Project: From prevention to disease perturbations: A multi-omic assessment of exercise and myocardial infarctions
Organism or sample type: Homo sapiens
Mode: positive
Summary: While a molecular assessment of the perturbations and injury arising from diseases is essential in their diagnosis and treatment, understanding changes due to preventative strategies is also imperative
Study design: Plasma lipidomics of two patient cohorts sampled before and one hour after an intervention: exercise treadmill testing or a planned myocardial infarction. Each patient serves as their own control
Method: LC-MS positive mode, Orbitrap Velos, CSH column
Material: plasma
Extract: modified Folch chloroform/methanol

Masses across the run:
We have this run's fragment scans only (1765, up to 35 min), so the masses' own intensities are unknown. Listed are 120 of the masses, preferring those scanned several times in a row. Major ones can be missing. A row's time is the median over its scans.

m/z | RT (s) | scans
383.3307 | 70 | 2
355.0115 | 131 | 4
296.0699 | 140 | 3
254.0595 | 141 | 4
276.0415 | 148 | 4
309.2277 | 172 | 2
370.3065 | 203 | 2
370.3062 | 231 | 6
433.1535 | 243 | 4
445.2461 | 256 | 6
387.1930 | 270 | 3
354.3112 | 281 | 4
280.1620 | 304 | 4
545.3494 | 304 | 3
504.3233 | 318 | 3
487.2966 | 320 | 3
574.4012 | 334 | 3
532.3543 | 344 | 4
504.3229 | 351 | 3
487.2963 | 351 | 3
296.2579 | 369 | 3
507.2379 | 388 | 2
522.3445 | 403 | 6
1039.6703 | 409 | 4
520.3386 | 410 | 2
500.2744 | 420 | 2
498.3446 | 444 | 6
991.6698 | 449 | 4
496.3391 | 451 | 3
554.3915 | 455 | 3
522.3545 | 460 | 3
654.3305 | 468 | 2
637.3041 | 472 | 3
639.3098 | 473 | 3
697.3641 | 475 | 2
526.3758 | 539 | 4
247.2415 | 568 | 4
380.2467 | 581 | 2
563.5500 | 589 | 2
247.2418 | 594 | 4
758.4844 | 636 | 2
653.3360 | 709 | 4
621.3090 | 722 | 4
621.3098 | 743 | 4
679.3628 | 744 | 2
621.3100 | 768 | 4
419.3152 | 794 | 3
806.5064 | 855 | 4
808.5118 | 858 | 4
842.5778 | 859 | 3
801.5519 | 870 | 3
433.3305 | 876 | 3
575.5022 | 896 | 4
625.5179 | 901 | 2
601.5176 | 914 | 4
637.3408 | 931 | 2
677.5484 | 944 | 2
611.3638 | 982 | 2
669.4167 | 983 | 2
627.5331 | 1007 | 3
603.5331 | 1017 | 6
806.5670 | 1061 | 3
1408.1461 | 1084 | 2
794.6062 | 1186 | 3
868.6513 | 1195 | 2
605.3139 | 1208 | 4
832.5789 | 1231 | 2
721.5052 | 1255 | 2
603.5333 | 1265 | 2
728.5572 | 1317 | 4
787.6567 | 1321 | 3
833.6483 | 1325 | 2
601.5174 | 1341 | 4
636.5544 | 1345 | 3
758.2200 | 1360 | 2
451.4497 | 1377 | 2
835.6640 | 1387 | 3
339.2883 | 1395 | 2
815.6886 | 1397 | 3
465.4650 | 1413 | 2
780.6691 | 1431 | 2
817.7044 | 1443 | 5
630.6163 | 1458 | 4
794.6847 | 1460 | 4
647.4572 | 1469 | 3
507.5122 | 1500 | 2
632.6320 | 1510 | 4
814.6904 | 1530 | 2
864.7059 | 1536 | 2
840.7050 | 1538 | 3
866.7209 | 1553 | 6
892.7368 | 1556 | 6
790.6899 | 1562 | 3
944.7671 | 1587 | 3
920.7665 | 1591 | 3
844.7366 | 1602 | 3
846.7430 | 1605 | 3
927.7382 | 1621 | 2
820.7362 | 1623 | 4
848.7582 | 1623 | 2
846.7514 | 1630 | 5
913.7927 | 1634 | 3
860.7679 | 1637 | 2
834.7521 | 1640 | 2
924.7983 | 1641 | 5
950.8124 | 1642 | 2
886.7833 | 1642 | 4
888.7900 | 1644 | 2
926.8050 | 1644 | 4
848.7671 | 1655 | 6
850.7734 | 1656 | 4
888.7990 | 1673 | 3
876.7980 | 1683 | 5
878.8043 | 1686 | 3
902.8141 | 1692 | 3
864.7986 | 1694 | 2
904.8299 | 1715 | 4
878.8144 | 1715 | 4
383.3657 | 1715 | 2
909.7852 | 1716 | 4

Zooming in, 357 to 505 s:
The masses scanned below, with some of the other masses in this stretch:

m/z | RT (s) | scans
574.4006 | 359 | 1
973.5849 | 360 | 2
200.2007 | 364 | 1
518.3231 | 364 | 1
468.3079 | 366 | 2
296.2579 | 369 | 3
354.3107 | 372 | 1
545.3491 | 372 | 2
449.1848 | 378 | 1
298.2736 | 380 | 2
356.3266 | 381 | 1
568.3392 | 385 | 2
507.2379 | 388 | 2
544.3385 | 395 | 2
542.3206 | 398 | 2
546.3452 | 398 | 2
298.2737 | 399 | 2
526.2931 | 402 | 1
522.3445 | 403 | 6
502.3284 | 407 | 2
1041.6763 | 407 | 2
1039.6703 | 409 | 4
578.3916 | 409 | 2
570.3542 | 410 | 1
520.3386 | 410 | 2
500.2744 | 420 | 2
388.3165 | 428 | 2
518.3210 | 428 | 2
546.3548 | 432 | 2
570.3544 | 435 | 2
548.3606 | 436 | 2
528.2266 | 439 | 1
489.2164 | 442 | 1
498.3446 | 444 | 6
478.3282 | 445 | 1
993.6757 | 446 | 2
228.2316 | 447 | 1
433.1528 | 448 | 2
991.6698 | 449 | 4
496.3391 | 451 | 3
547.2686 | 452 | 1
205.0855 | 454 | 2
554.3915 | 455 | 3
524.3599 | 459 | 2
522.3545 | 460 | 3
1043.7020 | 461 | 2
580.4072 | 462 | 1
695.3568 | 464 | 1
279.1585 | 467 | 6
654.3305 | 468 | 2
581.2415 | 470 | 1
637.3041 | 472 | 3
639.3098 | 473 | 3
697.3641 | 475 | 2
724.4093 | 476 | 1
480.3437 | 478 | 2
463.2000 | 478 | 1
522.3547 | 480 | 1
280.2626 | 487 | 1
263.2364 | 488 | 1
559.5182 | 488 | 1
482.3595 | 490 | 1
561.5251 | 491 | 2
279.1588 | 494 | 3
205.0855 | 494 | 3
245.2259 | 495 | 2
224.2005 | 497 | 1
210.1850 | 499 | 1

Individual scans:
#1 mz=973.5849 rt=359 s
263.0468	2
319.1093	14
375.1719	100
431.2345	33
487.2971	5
Ion formula probably C58H87O8P2+.
Assigned peaks: 375.1719 C21H28O4P+; 319.1093 C17H20O4P+

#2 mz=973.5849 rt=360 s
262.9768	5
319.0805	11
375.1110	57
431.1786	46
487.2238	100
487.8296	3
Ion formula probably C58H87O8P2+. A better scan would help confirm this.

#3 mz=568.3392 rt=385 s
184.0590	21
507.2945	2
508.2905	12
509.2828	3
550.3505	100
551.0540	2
The ion is C30H51NO7P+. A better scan would help confirm this. Much of the strong signal is not assigned to this ion.

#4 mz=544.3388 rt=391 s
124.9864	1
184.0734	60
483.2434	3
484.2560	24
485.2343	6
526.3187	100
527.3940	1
The ion is C28H51NO7P+. Much of the strong signal is not assigned to this ion.

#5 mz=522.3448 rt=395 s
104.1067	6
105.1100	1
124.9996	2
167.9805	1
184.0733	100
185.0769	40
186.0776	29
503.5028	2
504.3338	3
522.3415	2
Tentatively the lipid LPC 18:2 (C26H50NO7P, [M+H]+). The selected precursor is its M+2 isotope peak.

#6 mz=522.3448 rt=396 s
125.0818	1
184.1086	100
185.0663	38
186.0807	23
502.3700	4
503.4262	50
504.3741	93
Ion formula probably C26H51NO7P+. The selected precursor is its M+2 isotope peak.

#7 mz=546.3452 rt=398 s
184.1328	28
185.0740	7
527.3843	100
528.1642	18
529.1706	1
The ion is C28H51NO7P+. The selected precursor is its M+2 isotope peak.

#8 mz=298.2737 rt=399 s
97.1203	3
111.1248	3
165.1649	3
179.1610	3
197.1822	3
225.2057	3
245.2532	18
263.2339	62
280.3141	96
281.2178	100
Ion formula probably C18H36NO2+. A better scan would help confirm this. Much of the strong signal is not assigned to this ion.

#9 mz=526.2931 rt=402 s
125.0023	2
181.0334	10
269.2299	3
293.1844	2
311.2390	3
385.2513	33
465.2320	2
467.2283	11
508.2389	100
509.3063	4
Ion formula probably C27H45NO7P+. A better scan would help confirm this.

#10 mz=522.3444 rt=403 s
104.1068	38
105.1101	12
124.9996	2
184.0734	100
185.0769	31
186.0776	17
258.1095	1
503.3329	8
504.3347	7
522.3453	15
Tentatively the lipid LPC 18:2 (C26H50NO7P, [M+H]+). The selected precursor is its M+2 isotope peak.

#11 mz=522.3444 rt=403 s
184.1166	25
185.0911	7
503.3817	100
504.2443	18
Ion formula probably C26H51NO7P+. The selected precursor is its M+2 isotope peak.

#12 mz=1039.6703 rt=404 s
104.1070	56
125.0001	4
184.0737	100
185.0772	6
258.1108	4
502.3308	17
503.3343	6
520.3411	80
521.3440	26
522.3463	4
Ion formula probably C52H101N2O14P2+. Likely class: Glycerophospholipids.
Assigned peaks: 184.0737 C5H15NO4P+; 104.1070 C5H14NO+

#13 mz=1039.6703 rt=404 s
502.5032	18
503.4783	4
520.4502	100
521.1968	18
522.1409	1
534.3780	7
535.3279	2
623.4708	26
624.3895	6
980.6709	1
Ion formula probably C52H101N2O14P2+. A better scan would help confirm this. Much of the strong signal is not assigned to this ion.

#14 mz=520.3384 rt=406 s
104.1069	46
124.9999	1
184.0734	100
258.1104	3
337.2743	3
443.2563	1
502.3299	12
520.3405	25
[M+H]+ of LPC 18:2, C26H50NO7P (rule-based lipid annotation).
Assigned peaks: 520.3405 C26H51NO7P+ precursor; 502.3299 C26H49NO6P+ loss of H2O; 184.0734 C5H15NO4P+; 104.1069 C5H14NO+

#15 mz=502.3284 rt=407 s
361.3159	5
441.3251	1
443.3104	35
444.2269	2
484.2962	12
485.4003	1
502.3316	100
Ion formula probably C26H49NO6P+. A better scan would help confirm this.

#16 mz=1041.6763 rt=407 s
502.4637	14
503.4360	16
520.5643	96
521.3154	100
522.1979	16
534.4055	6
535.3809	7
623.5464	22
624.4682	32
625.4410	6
Ion formula probably C52H101N2O14P2+. The selected precursor is its M+2 isotope peak.

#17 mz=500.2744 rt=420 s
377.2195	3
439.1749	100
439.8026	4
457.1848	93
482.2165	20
The ion is C23H44NNaO7P+. A better scan would help confirm this. Much of the strong signal is not assigned to this ion.

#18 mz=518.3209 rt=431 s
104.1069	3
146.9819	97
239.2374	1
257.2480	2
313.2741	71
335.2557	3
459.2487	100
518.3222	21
Tentatively the lipid LPC 16:0 (C24H50NO7P, [M+Na]+).
Assigned peaks: 518.3222 C24H50NNaO7P+ precursor; 459.2487 C21H41NaO7P+ loss of C3H9N; 313.2741 C19H37O3+; 146.9819 C2H5NaO4P+

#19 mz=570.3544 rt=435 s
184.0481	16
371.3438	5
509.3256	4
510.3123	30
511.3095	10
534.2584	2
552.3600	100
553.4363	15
The ion is C30H53NO7P+. A better scan would help confirm this. Much of the strong signal is not assigned to this ion.

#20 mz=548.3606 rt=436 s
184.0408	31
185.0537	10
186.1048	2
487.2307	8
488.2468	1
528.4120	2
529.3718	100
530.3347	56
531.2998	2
The ion is C28H53NO7P+. The selected precursor is its M+2 isotope peak.

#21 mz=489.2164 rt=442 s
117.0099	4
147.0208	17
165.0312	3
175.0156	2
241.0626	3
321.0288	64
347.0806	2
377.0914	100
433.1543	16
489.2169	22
Candidate ion formulas, none certain: C23H39O7P2+ 0.14. Losses from the precursor: C4H8 to 433.1543.

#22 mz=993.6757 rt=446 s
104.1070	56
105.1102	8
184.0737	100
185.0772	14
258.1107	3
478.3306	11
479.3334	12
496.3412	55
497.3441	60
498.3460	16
Ion formula probably C48H101N2O14P2+. The selected precursor is its M+2 isotope peak.

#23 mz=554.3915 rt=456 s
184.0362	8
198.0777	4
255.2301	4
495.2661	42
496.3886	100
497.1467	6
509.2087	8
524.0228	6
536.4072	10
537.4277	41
Ion formula probably C26H57N3O7P+. A better scan would help confirm this.

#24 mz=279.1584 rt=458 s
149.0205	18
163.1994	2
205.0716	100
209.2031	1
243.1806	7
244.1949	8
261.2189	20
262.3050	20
The ion is C16H23O4+. A better scan would help confirm this. Much of the strong signal is not assigned to this ion.

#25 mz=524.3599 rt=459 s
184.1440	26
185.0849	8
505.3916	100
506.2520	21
Ion formula probably C26H53NO7P+. The selected precursor is its M+2 isotope peak.

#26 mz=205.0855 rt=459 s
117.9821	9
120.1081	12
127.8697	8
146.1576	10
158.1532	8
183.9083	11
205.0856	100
Ion formula probably C12H13O3+. A better scan would help confirm this.

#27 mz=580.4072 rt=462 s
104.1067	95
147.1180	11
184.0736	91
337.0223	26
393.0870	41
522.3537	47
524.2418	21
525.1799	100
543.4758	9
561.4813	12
Ion formula probably C28H59N3O7P+. A better scan would help confirm this.
Assigned peaks: 522.3537 C26H53NO7P+ loss of C2H6N2; 184.0736 C5H15NO4P+; 104.1067 C5H14NO+

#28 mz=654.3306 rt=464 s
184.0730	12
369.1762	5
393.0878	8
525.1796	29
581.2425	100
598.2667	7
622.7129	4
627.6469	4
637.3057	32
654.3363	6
Ion formula probably C33H54NO8P2+.
Ranked candidates for C33H50O8P2 [M+NH4]+: CC(C)(C)c1ccc(OP2(=O)OCC3(CO2)COP(=O)(Oc2ccc(C(C)(C)C)cc2C(C)(C)C)OC3)c(C(C)(C)C)c1: 0.33; none of these: 0.67
Assigned peaks: 654.3363 C33H54NO8P2+ precursor; 637.3057 C33H51O8P2+ loss of NH3; 598.2667 C29H46NO8P2+ loss of C4H8; 581.2425 C29H43O8P2+ loss of C4H11N; 525.1796 C25H35O8P2+ loss of C8H19N; 393.0878 C15H23O8P2+; 184.0730 C5H15NO4P+

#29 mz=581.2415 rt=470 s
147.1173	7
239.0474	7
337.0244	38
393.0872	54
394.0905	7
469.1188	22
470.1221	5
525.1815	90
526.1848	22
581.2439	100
Losses from the precursor: C4H8 to 525.1815. Low-mass fragments fit 147.1173 C11H15+.

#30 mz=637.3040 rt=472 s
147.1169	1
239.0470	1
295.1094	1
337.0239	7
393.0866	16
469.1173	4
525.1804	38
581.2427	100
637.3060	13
Candidate ion formulas, none certain: C27H50NaO15+ 0.40. Losses from the precursor: C4H8 to 581.2427.

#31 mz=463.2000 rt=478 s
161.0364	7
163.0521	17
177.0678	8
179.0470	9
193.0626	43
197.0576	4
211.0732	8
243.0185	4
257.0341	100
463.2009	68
Candidate ion formulas, none certain: C21H37O7P2+ 0.36.

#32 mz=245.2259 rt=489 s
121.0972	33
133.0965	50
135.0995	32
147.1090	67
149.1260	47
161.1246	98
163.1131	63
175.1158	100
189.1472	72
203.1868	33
Ion formula probably C18H29+. Another ion of the same compound would help confirm this. Much of the strong signal is not assigned to this ion.

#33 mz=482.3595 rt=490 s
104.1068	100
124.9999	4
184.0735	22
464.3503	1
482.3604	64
Probably LPC O-16:0, C24H52NO6P, as [M+H]+.
Assigned peaks: 482.3604 C24H53NO6P+ precursor; 184.0735 C5H15NO4P+; 124.9999 C2H6O4P+; 104.1068 C5H14NO+

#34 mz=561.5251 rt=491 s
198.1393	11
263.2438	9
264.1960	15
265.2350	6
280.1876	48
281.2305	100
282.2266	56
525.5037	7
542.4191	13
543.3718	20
Ion formula probably C36H67N2O2+. The selected precursor is its M+2 isotope peak.

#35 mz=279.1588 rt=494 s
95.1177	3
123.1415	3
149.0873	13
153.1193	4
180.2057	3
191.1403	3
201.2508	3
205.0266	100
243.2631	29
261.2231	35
Ion formula probably C16H23O4+. A better scan would help confirm this. Much of the strong signal is not assigned to this ion.

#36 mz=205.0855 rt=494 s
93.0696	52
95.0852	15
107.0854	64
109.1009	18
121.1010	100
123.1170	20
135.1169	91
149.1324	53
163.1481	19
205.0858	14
The ion is C12H13O3+.

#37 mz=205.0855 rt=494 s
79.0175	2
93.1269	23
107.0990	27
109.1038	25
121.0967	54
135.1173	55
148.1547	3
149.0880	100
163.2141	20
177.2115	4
The ion is C12H13O3+. A better scan would help confirm this. Much of the strong signal is not assigned to this ion.

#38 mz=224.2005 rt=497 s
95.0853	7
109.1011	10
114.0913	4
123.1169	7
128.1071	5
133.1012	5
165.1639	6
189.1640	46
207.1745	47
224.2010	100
Tentatively the lipid FA 14:2 amide (C14H25NO, [M+H]+).
Assigned peaks: 224.2010 C14H26NO+ precursor; 207.1745 C14H23O+ loss of NH3; 189.1640 C14H21+ loss of H2O + NH3; 165.1639 C12H21+ loss of C2H5NO; 128.1071 C7H14NO+ loss of C7H12; 123.1169 C9H15+ loss of C5H11NO; 114.0913 C6H12NO+ loss of C8H14; 109.1011 C8H13+ loss of C6H13NO; 95.0853 C7H11+ loss of C7H15NO

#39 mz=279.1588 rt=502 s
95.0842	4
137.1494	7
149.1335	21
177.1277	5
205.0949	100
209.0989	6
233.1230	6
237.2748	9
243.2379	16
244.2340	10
The ion is C16H23O4+. A better scan would help confirm this. Much of the strong signal is not assigned to this ion.

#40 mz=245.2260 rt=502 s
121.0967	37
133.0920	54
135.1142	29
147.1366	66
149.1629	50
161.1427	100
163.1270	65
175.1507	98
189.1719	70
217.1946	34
The ion is C18H29+. May be an in-source fragment. Much of the strong signal is not assigned to this ion.

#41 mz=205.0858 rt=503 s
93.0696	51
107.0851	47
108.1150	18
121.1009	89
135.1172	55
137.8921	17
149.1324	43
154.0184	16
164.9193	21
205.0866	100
The ion is C12H13O3+. A better scan would help confirm this.
Assigned peaks: 205.0866 C12H13O3+ precursor; 121.1009 C9H13+ loss of C3O3; 107.0851 C8H11+ loss of C4H2O3; 93.0696 C7H9+ loss of C5H4O3

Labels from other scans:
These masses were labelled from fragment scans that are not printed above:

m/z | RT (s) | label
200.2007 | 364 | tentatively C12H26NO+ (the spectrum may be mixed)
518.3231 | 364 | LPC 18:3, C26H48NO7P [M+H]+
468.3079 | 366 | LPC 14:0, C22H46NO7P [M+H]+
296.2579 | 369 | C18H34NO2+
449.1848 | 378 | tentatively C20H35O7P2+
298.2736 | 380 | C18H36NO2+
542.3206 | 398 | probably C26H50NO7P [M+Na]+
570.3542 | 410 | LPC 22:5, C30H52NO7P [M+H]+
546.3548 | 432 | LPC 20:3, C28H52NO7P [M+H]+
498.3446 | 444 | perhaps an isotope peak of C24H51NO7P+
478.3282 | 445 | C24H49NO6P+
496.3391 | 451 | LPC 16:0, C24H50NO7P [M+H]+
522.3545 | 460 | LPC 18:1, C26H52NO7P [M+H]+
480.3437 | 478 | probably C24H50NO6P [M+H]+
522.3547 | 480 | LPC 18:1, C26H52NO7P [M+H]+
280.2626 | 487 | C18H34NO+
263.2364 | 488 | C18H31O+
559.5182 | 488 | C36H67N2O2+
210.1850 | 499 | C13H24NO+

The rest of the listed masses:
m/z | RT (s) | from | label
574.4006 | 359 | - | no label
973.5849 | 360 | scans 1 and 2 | tentatively C58H87O8P2+
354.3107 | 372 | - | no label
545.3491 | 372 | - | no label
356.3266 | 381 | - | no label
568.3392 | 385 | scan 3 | probably C30H51NO7P+ (the spectrum may be mixed)
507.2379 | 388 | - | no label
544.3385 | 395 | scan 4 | probably C28H51NO7P+ (the spectrum may be mixed)
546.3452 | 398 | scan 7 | perhaps an isotope peak of C28H51NO7P+
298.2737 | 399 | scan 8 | tentatively C18H36NO2+ (the spectrum may be mixed)
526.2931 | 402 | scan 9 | tentatively C27H45NO7P+
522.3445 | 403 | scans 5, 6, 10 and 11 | perhaps an isotope peak of C26H51NO7P+
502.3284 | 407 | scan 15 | tentatively C26H49NO6P+
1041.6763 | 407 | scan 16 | perhaps an isotope peak of C52H101N2O14P2+
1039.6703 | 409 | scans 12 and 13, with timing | probably [2M+H]+ of the molecule that gives 520.3386 (LPC 18:2)
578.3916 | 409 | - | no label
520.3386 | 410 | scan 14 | LPC 18:2, C26H50NO7P [M+H]+
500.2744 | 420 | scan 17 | probably C23H44NNaO7P+ (the spectrum may be mixed)
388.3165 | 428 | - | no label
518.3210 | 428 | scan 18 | tentatively LPC 16:0, C24H50NO7P [M+Na]+
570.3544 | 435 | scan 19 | probably C30H53NO7P+ (the spectrum may be mixed)
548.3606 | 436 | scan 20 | perhaps an isotope peak of C28H53NO7P+
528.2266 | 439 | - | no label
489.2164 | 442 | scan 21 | no label
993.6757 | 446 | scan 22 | perhaps an isotope peak of C48H101N2O14P2+
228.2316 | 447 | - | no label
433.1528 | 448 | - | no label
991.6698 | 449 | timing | probably [2M+H]+ of the molecule that gives 496.3391 (LPC 16:0)
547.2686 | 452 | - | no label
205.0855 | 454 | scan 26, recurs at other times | tentatively C12H13O3+ (perhaps background, or a peak's tail)
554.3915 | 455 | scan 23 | tentatively C26H57N3O7P+
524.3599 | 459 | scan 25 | perhaps an isotope peak of C26H53NO7P+
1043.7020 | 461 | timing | probably [2M+H]+ of the molecule that gives 522.3545 (LPC 18:1)
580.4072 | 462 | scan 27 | tentatively C28H59N3O7P+
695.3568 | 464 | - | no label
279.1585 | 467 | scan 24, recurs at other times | probably C16H23O4+ (the spectrum may be mixed) (perhaps background, or a peak's tail)
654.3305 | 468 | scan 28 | tentatively C33H54NO8P2+
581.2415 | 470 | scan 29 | no label
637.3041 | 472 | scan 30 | no label
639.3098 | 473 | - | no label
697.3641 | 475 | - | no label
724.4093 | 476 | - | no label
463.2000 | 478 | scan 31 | no label
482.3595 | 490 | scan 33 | likely LPC O-16:0, C24H52NO6P [M+H]+
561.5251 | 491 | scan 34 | perhaps an isotope peak of C36H67N2O2+
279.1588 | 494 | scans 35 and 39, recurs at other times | tentatively C16H23O4+ (the spectrum may be mixed) (perhaps background, or a peak's tail)
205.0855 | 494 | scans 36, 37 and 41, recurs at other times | probably C12H13O3+ (perhaps background, or a peak's tail)
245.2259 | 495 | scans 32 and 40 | tentatively C18H29+ (the spectrum may be mixed)
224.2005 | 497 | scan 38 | tentatively FA 14:2 amide, C14H25NO [M+H]+

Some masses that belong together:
- At 410 s, 2 masses probably come from one molecule, LPC 18:2 (C26H50NO7P): 520.3386 [M+H]+ and 1039.6703 [2M+H]+.
- At 451 s, 2 masses probably come from one molecule, LPC 16:0 (C24H50NO7P): 496.3391 [M+H]+ and 991.6698 [2M+H]+.
- At 460 s, 2 masses probably come from one molecule, LPC 18:1 (C26H52NO7P): 522.3545 [M+H]+ and 1043.7020 [2M+H]+.